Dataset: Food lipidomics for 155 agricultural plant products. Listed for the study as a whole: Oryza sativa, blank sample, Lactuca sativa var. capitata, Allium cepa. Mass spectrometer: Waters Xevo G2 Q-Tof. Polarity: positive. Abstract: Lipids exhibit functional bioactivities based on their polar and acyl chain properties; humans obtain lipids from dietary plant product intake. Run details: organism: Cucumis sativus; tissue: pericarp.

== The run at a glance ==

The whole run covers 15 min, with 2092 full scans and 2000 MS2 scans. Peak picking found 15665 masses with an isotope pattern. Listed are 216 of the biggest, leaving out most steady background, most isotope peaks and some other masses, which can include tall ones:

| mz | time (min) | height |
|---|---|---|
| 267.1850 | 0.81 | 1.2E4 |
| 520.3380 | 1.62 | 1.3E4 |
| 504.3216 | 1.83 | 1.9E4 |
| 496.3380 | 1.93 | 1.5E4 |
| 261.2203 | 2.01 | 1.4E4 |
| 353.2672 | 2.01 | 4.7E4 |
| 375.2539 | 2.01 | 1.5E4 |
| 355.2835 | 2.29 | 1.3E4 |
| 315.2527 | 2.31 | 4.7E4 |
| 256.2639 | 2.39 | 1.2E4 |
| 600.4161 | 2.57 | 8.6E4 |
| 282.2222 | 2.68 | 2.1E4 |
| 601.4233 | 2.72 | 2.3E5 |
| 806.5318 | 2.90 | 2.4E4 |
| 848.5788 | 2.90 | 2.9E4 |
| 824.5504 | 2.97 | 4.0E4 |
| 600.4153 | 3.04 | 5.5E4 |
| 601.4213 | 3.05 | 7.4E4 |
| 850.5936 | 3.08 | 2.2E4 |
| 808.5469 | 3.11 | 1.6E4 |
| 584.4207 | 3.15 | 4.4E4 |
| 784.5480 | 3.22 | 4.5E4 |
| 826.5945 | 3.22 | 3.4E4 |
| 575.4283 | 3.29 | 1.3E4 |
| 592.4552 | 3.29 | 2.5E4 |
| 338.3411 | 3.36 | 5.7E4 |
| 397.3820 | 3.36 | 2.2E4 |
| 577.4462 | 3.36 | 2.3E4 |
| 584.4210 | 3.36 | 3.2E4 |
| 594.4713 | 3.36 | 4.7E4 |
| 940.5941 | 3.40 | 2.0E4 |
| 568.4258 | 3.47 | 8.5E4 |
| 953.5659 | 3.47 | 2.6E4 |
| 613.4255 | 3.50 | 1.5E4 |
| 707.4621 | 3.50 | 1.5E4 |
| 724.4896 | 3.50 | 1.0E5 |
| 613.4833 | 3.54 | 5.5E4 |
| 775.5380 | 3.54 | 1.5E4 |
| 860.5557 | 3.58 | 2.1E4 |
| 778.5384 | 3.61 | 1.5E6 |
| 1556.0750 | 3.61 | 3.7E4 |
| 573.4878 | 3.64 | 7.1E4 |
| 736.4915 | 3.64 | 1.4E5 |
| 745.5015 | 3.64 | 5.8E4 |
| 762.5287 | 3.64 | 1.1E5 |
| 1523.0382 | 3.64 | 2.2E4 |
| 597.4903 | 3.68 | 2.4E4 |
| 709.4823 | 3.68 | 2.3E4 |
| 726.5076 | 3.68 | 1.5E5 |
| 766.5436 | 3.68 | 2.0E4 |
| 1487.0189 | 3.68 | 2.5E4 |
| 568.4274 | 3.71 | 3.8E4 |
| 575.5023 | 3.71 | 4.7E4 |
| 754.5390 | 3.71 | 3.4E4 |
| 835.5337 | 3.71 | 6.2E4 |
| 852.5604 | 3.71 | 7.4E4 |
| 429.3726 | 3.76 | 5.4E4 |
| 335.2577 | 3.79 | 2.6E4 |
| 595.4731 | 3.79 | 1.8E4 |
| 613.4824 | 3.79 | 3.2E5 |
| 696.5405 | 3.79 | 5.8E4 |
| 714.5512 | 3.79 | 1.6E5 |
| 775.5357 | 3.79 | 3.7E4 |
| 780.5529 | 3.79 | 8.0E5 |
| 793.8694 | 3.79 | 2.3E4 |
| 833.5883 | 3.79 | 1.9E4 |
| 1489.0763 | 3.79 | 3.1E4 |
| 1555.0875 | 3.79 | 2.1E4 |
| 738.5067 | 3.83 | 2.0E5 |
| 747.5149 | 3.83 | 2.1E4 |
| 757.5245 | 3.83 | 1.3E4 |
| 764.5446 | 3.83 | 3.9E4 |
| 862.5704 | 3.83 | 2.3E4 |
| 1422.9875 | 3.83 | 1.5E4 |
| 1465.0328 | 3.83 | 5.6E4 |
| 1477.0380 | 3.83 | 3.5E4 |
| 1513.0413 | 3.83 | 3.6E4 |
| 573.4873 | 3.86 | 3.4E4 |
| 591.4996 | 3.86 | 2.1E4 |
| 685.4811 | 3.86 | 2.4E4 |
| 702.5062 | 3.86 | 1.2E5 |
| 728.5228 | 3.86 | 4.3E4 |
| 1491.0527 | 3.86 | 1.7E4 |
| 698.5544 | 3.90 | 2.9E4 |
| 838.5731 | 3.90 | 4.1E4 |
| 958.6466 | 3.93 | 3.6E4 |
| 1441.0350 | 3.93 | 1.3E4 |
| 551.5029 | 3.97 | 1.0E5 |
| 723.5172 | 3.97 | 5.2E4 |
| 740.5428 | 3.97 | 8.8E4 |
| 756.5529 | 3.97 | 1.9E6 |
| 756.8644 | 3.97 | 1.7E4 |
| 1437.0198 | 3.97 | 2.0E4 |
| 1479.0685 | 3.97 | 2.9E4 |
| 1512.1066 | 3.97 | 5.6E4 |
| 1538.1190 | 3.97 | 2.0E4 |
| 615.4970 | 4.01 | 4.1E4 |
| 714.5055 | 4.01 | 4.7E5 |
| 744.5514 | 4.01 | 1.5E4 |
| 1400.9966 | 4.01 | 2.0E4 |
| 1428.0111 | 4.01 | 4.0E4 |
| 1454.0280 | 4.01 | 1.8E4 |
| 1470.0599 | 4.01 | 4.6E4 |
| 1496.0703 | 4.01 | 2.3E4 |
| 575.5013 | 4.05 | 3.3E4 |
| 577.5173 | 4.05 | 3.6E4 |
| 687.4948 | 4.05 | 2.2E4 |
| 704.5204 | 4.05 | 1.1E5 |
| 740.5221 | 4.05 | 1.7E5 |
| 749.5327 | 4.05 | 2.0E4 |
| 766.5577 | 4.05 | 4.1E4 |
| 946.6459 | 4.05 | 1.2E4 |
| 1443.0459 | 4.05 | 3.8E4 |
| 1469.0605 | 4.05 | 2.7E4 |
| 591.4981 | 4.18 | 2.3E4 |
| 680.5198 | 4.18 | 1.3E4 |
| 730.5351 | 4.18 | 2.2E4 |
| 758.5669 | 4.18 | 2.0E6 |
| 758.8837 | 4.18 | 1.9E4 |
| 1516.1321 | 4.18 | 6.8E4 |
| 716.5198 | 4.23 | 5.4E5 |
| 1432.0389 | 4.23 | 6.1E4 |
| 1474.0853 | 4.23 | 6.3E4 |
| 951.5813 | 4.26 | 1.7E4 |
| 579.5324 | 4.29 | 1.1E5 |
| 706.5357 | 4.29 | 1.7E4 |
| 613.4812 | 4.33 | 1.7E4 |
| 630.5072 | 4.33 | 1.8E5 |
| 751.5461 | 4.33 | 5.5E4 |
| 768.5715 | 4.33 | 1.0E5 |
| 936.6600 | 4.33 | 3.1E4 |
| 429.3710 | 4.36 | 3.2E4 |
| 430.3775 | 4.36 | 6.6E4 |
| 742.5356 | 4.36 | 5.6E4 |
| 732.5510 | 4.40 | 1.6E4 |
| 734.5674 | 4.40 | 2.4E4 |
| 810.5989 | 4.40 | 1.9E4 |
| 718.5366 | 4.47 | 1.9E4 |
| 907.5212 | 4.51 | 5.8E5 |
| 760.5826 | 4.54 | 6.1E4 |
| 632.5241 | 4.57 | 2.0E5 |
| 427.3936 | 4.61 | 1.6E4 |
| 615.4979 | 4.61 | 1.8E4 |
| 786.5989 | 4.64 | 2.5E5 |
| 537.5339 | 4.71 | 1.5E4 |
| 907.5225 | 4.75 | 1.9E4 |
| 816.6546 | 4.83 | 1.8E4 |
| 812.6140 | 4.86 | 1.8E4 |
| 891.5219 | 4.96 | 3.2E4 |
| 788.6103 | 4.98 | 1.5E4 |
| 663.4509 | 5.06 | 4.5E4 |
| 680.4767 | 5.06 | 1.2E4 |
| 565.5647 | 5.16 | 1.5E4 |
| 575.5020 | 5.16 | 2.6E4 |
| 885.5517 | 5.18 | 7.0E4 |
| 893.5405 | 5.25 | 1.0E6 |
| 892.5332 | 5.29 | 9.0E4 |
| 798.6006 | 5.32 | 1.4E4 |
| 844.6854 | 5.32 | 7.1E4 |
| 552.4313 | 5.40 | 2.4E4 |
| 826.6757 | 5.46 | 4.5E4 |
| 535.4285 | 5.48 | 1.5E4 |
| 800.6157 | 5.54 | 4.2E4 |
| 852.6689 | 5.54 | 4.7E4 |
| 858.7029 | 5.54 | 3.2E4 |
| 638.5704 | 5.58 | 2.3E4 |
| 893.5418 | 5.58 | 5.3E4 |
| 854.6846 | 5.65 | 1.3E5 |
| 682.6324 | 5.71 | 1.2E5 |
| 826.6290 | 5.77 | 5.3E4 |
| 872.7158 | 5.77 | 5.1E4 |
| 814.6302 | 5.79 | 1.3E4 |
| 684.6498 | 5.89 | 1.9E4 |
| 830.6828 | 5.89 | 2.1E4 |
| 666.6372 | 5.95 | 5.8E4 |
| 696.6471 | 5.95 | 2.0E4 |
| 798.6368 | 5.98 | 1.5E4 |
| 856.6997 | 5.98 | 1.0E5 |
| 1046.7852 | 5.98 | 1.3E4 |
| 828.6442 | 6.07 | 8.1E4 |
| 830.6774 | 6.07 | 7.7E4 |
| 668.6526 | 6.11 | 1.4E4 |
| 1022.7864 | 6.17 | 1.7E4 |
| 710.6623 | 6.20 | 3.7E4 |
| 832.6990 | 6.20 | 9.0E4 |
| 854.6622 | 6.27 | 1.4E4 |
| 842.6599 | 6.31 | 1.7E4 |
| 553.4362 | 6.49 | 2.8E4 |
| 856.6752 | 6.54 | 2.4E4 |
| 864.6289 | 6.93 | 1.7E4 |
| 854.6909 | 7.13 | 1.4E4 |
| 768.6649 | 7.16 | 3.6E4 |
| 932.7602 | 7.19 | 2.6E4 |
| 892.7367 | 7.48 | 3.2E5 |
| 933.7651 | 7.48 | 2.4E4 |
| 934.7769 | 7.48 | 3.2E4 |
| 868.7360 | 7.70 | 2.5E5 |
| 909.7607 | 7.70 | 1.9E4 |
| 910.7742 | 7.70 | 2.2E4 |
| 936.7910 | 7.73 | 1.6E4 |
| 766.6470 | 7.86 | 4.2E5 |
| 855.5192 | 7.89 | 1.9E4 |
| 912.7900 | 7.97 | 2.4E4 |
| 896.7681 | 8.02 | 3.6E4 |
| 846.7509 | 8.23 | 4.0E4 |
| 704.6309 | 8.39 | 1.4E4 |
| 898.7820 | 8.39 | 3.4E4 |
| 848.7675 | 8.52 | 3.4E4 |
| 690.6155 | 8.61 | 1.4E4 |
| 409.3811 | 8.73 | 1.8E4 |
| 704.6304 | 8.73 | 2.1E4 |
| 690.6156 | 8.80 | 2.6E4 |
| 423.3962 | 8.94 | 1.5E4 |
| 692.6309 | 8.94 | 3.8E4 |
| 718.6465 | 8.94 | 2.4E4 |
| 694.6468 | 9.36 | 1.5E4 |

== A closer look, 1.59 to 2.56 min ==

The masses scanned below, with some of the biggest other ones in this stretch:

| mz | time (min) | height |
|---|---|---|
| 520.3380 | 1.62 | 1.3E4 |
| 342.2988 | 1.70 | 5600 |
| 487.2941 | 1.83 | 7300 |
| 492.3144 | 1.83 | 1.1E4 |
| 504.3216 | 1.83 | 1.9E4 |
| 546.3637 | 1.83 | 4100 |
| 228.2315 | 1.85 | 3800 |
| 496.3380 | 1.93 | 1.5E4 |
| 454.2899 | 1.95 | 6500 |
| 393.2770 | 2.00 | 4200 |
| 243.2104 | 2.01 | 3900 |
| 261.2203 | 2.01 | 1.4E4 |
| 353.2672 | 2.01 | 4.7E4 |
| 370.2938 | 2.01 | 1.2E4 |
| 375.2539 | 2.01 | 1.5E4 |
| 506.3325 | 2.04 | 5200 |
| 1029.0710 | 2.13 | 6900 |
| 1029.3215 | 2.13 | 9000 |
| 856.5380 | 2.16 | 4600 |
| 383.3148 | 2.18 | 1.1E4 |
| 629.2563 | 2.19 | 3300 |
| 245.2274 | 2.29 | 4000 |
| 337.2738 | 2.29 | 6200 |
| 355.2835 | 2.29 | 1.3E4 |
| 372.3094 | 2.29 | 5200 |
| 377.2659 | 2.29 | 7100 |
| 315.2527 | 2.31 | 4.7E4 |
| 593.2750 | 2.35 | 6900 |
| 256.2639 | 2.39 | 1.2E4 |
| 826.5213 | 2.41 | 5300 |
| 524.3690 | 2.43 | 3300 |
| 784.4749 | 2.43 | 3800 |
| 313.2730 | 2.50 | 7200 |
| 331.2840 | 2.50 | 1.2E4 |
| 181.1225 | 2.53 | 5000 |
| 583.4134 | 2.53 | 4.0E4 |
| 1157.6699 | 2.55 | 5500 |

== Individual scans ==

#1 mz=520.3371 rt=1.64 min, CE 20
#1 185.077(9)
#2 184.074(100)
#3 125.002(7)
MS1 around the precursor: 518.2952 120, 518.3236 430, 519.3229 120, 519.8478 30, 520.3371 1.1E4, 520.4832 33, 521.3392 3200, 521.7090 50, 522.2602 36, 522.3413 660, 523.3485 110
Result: Probably LPC 18:2, C26H50NO7P, as [M+H]+.

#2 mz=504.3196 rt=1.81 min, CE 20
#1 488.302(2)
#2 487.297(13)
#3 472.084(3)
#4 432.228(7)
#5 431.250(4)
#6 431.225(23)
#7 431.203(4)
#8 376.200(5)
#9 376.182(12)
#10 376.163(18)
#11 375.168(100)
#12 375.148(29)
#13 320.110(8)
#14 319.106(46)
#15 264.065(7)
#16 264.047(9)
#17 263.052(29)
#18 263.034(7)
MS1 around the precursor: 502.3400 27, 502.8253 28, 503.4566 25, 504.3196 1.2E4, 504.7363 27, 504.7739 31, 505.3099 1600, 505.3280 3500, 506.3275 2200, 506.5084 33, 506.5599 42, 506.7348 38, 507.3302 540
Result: Ion formula probably C29H47NO4P+. This ion alone may not settle the call. Some main peaks are unassigned, so the spectrum may be mixed.

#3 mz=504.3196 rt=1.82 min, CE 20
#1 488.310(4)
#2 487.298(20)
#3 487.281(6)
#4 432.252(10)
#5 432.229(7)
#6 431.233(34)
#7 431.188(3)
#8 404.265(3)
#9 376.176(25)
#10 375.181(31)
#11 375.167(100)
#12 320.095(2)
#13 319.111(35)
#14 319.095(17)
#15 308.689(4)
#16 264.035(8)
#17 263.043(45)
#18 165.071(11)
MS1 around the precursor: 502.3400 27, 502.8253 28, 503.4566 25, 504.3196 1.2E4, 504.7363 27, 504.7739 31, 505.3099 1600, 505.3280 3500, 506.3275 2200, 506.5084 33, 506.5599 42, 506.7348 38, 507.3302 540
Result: Ion formula probably C29H47NO4P+. Some main peaks are unassigned, so the spectrum may be mixed.

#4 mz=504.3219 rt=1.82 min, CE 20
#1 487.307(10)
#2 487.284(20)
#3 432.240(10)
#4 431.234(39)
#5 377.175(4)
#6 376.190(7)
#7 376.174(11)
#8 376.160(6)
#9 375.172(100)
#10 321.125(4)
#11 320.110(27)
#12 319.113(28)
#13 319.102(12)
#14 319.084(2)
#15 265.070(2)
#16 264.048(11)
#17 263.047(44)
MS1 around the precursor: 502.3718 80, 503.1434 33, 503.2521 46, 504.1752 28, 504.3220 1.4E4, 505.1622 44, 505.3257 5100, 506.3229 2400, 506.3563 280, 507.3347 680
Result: Ion formula probably C29H47NO4P+.
Possible structures for C29H43O4P [M+NH4]+ (probability): CC(C)(C)c1cc2c(c(C(C)(C)C)c1)OP(=O)(O)Oc1c(cc(C(C)(C)C)cc1C(C)(C)C)C2, p=0.49 | not listed, p=0.51
Fragment ions: 319.113 = C17H20O4P+ | 321.125 = C17H22O4P+ | 375.172 = C21H28O4P+ | 431.234 = C25H36O4P+

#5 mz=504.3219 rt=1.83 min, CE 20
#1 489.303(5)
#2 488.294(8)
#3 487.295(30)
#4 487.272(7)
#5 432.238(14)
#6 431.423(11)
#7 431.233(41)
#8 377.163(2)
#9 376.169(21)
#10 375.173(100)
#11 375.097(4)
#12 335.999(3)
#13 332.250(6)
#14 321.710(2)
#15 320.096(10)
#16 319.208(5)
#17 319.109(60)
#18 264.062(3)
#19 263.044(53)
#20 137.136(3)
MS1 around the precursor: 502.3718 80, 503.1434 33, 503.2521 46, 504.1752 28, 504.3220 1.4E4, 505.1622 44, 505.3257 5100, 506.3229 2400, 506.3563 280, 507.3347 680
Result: Ion formula probably C29H47NO4P+.
Fragment ions: 263.044 = C13H12O4P+ | 319.109 = C17H20O4P+ | 375.173 = C21H28O4P+ | 376.169 = C20H27NO4P+ | 431.233 = C25H36O4P+ | 487.295 = C29H44O4P+ | 488.294 = C28H43NO4P+

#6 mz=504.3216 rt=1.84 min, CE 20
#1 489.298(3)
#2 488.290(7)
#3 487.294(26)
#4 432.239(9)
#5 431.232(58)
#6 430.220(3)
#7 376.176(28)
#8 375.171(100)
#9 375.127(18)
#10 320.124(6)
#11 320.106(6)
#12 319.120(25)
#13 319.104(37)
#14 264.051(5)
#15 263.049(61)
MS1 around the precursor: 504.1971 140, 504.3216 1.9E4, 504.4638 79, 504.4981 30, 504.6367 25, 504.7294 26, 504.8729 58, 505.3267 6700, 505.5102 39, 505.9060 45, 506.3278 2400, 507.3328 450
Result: [M+NH4]+ of C29H43O4P; best candidate, uncertain: CC(C)(C)c1cc2c(c(C(C)(C)C)c1)OP(=O)(O)Oc1c(cc(C(C)(C)C)cc1C(C)(C)C)C2.
Possible structures for C29H43O4P [M+NH4]+ (probability): CC(C)(C)c1cc2c(c(C(C)(C)C)c1)OP(=O)(O)Oc1c(cc(C(C)(C)C)cc1C(C)(C)C)C2, p=0.60 | not listed, p=0.40
Fragment ions: 375.171 = C21H28O4P+ | 431.232 = C25H36O4P+ | 487.294 = C29H44O4P+ | 488.290 = C28H43NO4P+

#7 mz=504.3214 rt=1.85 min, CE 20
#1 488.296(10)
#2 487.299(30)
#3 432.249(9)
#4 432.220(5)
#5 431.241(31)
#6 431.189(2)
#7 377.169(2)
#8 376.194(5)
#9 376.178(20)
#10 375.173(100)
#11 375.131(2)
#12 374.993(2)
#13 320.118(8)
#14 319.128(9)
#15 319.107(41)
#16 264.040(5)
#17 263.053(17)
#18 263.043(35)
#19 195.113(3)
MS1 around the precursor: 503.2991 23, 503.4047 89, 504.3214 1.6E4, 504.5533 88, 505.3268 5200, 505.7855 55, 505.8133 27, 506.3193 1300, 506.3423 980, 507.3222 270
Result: [M+NH4]+ of C29H43O4P; best candidate, uncertain: CC(C)(C)c1cc2c(c(C(C)(C)C)c1)OP(=O)(O)Oc1c(cc(C(C)(C)C)cc1C(C)(C)C)C2.
Possible structures for C29H43O4P [M+NH4]+ (probability): CC(C)(C)c1cc2c(c(C(C)(C)C)c1)OP(=O)(O)Oc1c(cc(C(C)(C)C)cc1C(C)(C)C)C2, p=0.60 | not listed, p=0.40
Fragment ions: 264.040 = C12H11NO4P+ | 319.107 = C17H20O4P+ | 375.173 = C21H28O4P+ | 487.299 = C29H44O4P+ | 488.296 = C28H43NO4P+

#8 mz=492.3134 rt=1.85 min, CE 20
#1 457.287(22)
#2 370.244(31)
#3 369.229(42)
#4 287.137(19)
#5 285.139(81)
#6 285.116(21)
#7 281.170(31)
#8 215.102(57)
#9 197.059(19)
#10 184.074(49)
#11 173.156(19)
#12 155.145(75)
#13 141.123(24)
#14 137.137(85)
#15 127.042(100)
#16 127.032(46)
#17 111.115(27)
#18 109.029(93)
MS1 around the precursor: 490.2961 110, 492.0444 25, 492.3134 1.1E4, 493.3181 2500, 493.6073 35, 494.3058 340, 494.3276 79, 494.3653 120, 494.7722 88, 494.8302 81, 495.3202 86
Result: By mass alone: 155.145 C10H19O+, 111.115 C8H15+.

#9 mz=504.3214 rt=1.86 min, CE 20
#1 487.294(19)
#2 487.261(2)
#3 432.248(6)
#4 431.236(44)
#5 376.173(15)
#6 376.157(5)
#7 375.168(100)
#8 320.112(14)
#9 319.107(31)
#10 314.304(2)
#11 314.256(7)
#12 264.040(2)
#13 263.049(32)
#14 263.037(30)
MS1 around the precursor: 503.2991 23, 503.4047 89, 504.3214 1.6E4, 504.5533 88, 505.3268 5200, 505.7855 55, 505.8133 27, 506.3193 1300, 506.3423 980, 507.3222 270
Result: [M+NH4]+ of C29H43O4P; best candidate, uncertain: CC(C)(C)c1cc2c(c(C(C)(C)C)c1)OP(=O)(O)Oc1c(cc(C(C)(C)C)cc1C(C)(C)C)C2.
Possible structures for C29H43O4P [M+NH4]+ (probability): CC(C)(C)c1cc2c(c(C(C)(C)C)c1)OP(=O)(O)Oc1c(cc(C(C)(C)C)cc1C(C)(C)C)C2, p=0.60 | not listed, p=0.40
Fragment ions: 319.107 = C17H20O4P+ | 375.168 = C21H28O4P+ | 431.236 = C25H36O4P+ | 487.294 = C29H44O4P+

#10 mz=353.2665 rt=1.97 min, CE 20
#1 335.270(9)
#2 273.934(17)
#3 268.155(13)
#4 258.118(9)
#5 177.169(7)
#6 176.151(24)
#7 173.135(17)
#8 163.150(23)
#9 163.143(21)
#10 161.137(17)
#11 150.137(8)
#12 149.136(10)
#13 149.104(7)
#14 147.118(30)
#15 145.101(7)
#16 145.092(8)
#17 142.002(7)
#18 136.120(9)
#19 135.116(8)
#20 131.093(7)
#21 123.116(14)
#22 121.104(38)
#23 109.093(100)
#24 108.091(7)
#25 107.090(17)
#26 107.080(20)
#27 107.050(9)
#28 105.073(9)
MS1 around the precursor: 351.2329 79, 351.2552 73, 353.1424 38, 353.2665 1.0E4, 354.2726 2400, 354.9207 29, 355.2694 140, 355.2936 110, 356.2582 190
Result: Ion formula C21H37O4+; adduct and structure open. A better scan would help confirm this. Some main peaks are unassigned, so the spectrum may be mixed.

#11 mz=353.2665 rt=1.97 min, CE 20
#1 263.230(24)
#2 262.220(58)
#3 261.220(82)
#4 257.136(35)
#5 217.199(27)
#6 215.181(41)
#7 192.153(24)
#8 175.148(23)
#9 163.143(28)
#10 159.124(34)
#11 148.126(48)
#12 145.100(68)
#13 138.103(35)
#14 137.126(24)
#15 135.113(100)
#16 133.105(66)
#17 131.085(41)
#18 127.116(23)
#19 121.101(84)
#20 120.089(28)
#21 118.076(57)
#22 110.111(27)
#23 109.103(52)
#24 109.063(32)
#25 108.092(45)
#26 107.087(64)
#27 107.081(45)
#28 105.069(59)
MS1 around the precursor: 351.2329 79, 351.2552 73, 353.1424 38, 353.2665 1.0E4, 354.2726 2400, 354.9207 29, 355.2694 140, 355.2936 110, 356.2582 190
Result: Ion formula C21H37O4+; adduct and structure open. A better scan would help confirm this.
Fragment ions: 105.069 = C8H9+ | 107.087 = C8H11+ | 109.063 = C7H9O+ | 109.103 = C8H13+ | 121.101 = C9H13+ | 131.085 = C10H11+ | 145.100 = C11H13+ | 175.148 = C13H19+ | 261.220 = C18H29O+

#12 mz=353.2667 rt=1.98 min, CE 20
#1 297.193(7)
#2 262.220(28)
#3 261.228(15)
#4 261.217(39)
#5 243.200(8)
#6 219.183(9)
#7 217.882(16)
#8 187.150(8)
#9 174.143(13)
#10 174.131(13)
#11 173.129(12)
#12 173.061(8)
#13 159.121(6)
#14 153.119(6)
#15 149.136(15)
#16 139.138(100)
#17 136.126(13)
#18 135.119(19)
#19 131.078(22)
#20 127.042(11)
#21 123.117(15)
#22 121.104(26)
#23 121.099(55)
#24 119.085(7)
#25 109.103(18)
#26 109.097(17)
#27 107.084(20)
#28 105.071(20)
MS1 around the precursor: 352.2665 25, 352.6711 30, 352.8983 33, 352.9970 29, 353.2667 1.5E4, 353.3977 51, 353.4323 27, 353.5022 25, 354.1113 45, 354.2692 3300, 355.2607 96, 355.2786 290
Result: Ion formula C21H37O4+; adduct and structure open. A better scan would help confirm this. Some main peaks are unassigned, so the spectrum may be mixed.

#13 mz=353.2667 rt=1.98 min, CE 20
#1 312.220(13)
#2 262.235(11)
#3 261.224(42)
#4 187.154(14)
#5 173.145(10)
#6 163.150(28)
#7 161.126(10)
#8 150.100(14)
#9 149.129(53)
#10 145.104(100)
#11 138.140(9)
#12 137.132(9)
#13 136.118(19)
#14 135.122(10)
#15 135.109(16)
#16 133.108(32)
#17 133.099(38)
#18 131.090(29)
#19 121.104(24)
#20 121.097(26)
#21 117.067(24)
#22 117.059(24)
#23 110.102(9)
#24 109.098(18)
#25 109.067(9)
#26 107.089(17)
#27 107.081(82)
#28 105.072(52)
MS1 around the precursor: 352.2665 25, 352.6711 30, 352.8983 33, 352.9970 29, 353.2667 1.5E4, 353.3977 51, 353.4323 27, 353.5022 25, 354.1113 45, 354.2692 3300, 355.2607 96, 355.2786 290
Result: Ion formula C21H37O4+; adduct and structure open. A better scan would help confirm this. Some main peaks are unassigned, so the spectrum may be mixed.

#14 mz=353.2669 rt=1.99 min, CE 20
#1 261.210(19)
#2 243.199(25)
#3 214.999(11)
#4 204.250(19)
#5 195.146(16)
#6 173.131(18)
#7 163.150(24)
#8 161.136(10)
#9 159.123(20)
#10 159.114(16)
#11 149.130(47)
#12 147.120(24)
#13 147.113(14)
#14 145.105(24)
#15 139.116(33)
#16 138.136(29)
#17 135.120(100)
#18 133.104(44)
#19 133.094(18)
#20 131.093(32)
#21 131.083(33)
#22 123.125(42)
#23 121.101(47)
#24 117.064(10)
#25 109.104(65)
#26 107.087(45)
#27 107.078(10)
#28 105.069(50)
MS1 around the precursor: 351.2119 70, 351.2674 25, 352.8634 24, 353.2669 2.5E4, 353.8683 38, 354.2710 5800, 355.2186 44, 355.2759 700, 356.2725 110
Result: Ion formula probably C21H37O4+. Some main peaks are unassigned, so the spectrum may be mixed.

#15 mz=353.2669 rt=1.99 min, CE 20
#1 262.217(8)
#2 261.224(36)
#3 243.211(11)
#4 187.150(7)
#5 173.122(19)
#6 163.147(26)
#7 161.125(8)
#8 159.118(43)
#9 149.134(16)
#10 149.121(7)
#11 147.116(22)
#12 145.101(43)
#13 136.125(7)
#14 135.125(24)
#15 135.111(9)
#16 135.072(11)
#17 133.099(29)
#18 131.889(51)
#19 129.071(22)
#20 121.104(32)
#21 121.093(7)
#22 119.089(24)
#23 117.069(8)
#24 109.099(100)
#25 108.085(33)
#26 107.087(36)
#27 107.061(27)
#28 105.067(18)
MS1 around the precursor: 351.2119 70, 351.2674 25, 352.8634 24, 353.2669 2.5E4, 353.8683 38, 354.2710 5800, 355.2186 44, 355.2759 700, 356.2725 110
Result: Ion formula probably C21H37O4+. Some main peaks are unassigned, so the spectrum may be mixed.

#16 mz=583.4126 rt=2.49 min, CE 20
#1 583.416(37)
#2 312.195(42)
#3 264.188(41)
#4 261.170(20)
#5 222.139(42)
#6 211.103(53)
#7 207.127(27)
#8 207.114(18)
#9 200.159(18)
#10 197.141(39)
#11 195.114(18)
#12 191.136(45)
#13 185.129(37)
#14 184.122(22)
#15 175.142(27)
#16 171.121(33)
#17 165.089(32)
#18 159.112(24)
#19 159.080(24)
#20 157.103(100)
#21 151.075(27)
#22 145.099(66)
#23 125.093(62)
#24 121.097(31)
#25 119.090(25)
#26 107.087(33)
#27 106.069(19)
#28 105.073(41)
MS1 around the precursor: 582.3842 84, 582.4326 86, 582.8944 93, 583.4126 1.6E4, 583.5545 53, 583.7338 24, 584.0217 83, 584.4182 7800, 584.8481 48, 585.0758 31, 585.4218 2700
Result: Ion formula probably C40H55O3+. A better scan would help confirm this. Some main peaks are unassigned, so the spectrum may be mixed.

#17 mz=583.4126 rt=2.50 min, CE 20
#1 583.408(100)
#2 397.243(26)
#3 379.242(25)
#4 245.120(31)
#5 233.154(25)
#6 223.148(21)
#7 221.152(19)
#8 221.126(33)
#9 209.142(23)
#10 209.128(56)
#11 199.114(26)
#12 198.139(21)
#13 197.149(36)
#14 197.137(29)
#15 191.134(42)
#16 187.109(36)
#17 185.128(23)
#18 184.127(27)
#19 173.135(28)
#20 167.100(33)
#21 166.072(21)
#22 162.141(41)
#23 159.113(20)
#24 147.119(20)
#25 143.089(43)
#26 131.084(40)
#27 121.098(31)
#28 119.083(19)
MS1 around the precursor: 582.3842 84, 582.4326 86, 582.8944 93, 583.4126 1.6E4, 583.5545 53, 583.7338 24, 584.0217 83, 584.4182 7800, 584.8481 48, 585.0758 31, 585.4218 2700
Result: Ion formula probably C40H55O3+. A better scan would help confirm this. Some main peaks are unassigned, so the spectrum may be mixed.

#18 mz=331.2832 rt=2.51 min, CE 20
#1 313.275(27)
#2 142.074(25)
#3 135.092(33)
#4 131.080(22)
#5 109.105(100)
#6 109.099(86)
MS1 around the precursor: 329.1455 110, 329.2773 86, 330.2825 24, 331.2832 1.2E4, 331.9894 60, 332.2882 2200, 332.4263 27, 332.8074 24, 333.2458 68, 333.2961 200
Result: Ion formula probably C19H39O4+. This ion alone may not settle the call. Some main peaks are unassigned, so the spectrum may be mixed.

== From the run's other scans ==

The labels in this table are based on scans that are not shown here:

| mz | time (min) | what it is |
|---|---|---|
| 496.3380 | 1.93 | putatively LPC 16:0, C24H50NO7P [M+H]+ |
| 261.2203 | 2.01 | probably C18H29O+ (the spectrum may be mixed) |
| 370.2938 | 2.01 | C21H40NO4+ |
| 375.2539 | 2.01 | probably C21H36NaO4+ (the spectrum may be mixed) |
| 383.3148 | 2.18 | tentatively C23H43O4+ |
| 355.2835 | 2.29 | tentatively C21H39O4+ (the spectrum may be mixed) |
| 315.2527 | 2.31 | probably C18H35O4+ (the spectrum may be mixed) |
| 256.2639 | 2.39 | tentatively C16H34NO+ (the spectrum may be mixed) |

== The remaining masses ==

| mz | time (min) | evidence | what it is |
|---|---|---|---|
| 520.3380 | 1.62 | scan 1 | likely LPC 18:2, C26H50NO7P [M+H]+ |
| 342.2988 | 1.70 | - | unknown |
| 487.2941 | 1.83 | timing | probably [M+H]+ of the molecule that gives 504.3216 (C29H43O4P), usually a lab contaminant |
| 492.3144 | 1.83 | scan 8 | unknown |
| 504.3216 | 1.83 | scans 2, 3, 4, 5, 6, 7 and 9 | tentatively CC(C)(C)c1cc2c(c(C(C)(C)C)c1)OP(=O)(O)Oc1c(cc(C(C)(C)C)cc1C(C)(C)C)C2, C29H43O4P [M+NH4]+, usually a lab contaminant |
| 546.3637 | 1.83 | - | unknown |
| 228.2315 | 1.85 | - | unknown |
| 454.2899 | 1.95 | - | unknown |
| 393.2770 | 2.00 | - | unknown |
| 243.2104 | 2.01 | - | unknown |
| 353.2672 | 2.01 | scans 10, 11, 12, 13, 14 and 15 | probably C21H37O4+ (the spectrum may be mixed) |
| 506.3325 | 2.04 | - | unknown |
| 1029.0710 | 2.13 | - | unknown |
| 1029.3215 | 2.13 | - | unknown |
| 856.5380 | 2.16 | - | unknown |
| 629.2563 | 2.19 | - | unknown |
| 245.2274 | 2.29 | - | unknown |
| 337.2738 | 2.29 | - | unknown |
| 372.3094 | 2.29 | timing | probably [M+NH4]+ of the molecule that gives 355.2835 (tentatively C21H38O4) |
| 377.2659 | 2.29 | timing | probably [M+Na]+ of the molecule that gives 355.2835 (tentatively C21H38O4) |
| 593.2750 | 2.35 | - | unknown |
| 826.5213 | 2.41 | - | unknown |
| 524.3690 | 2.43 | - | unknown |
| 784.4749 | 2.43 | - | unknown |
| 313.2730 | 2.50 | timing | probably an in-source fragment of the molecule that gives 331.2840 (tentatively C19H39O4+) |
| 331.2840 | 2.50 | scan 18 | tentatively C19H39O4+ (the spectrum may be mixed) |
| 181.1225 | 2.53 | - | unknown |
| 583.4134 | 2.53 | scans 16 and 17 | tentatively C40H55O3+ (the spectrum may be mixed) |
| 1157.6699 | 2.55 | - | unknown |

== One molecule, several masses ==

- At 1.83 min, 2 masses probably come from one molecule, tentatively CC(C)(C)c1cc2c(c(C(C)(C)C)c1)OP(=O)(O)Oc1c(cc(C(C)(C)C)cc1C(C)(C)C)C2 (C29H43O4P), usually a lab contaminant: 504.3216 [M+NH4]+ and 487.2941 [M+H]+.
- At 2.29 min, 3 masses probably come from one molecule, C21H38O4: 355.2835 [M+H]+, 377.2659 [M+Na]+ and 372.3094 [M+NH4]+.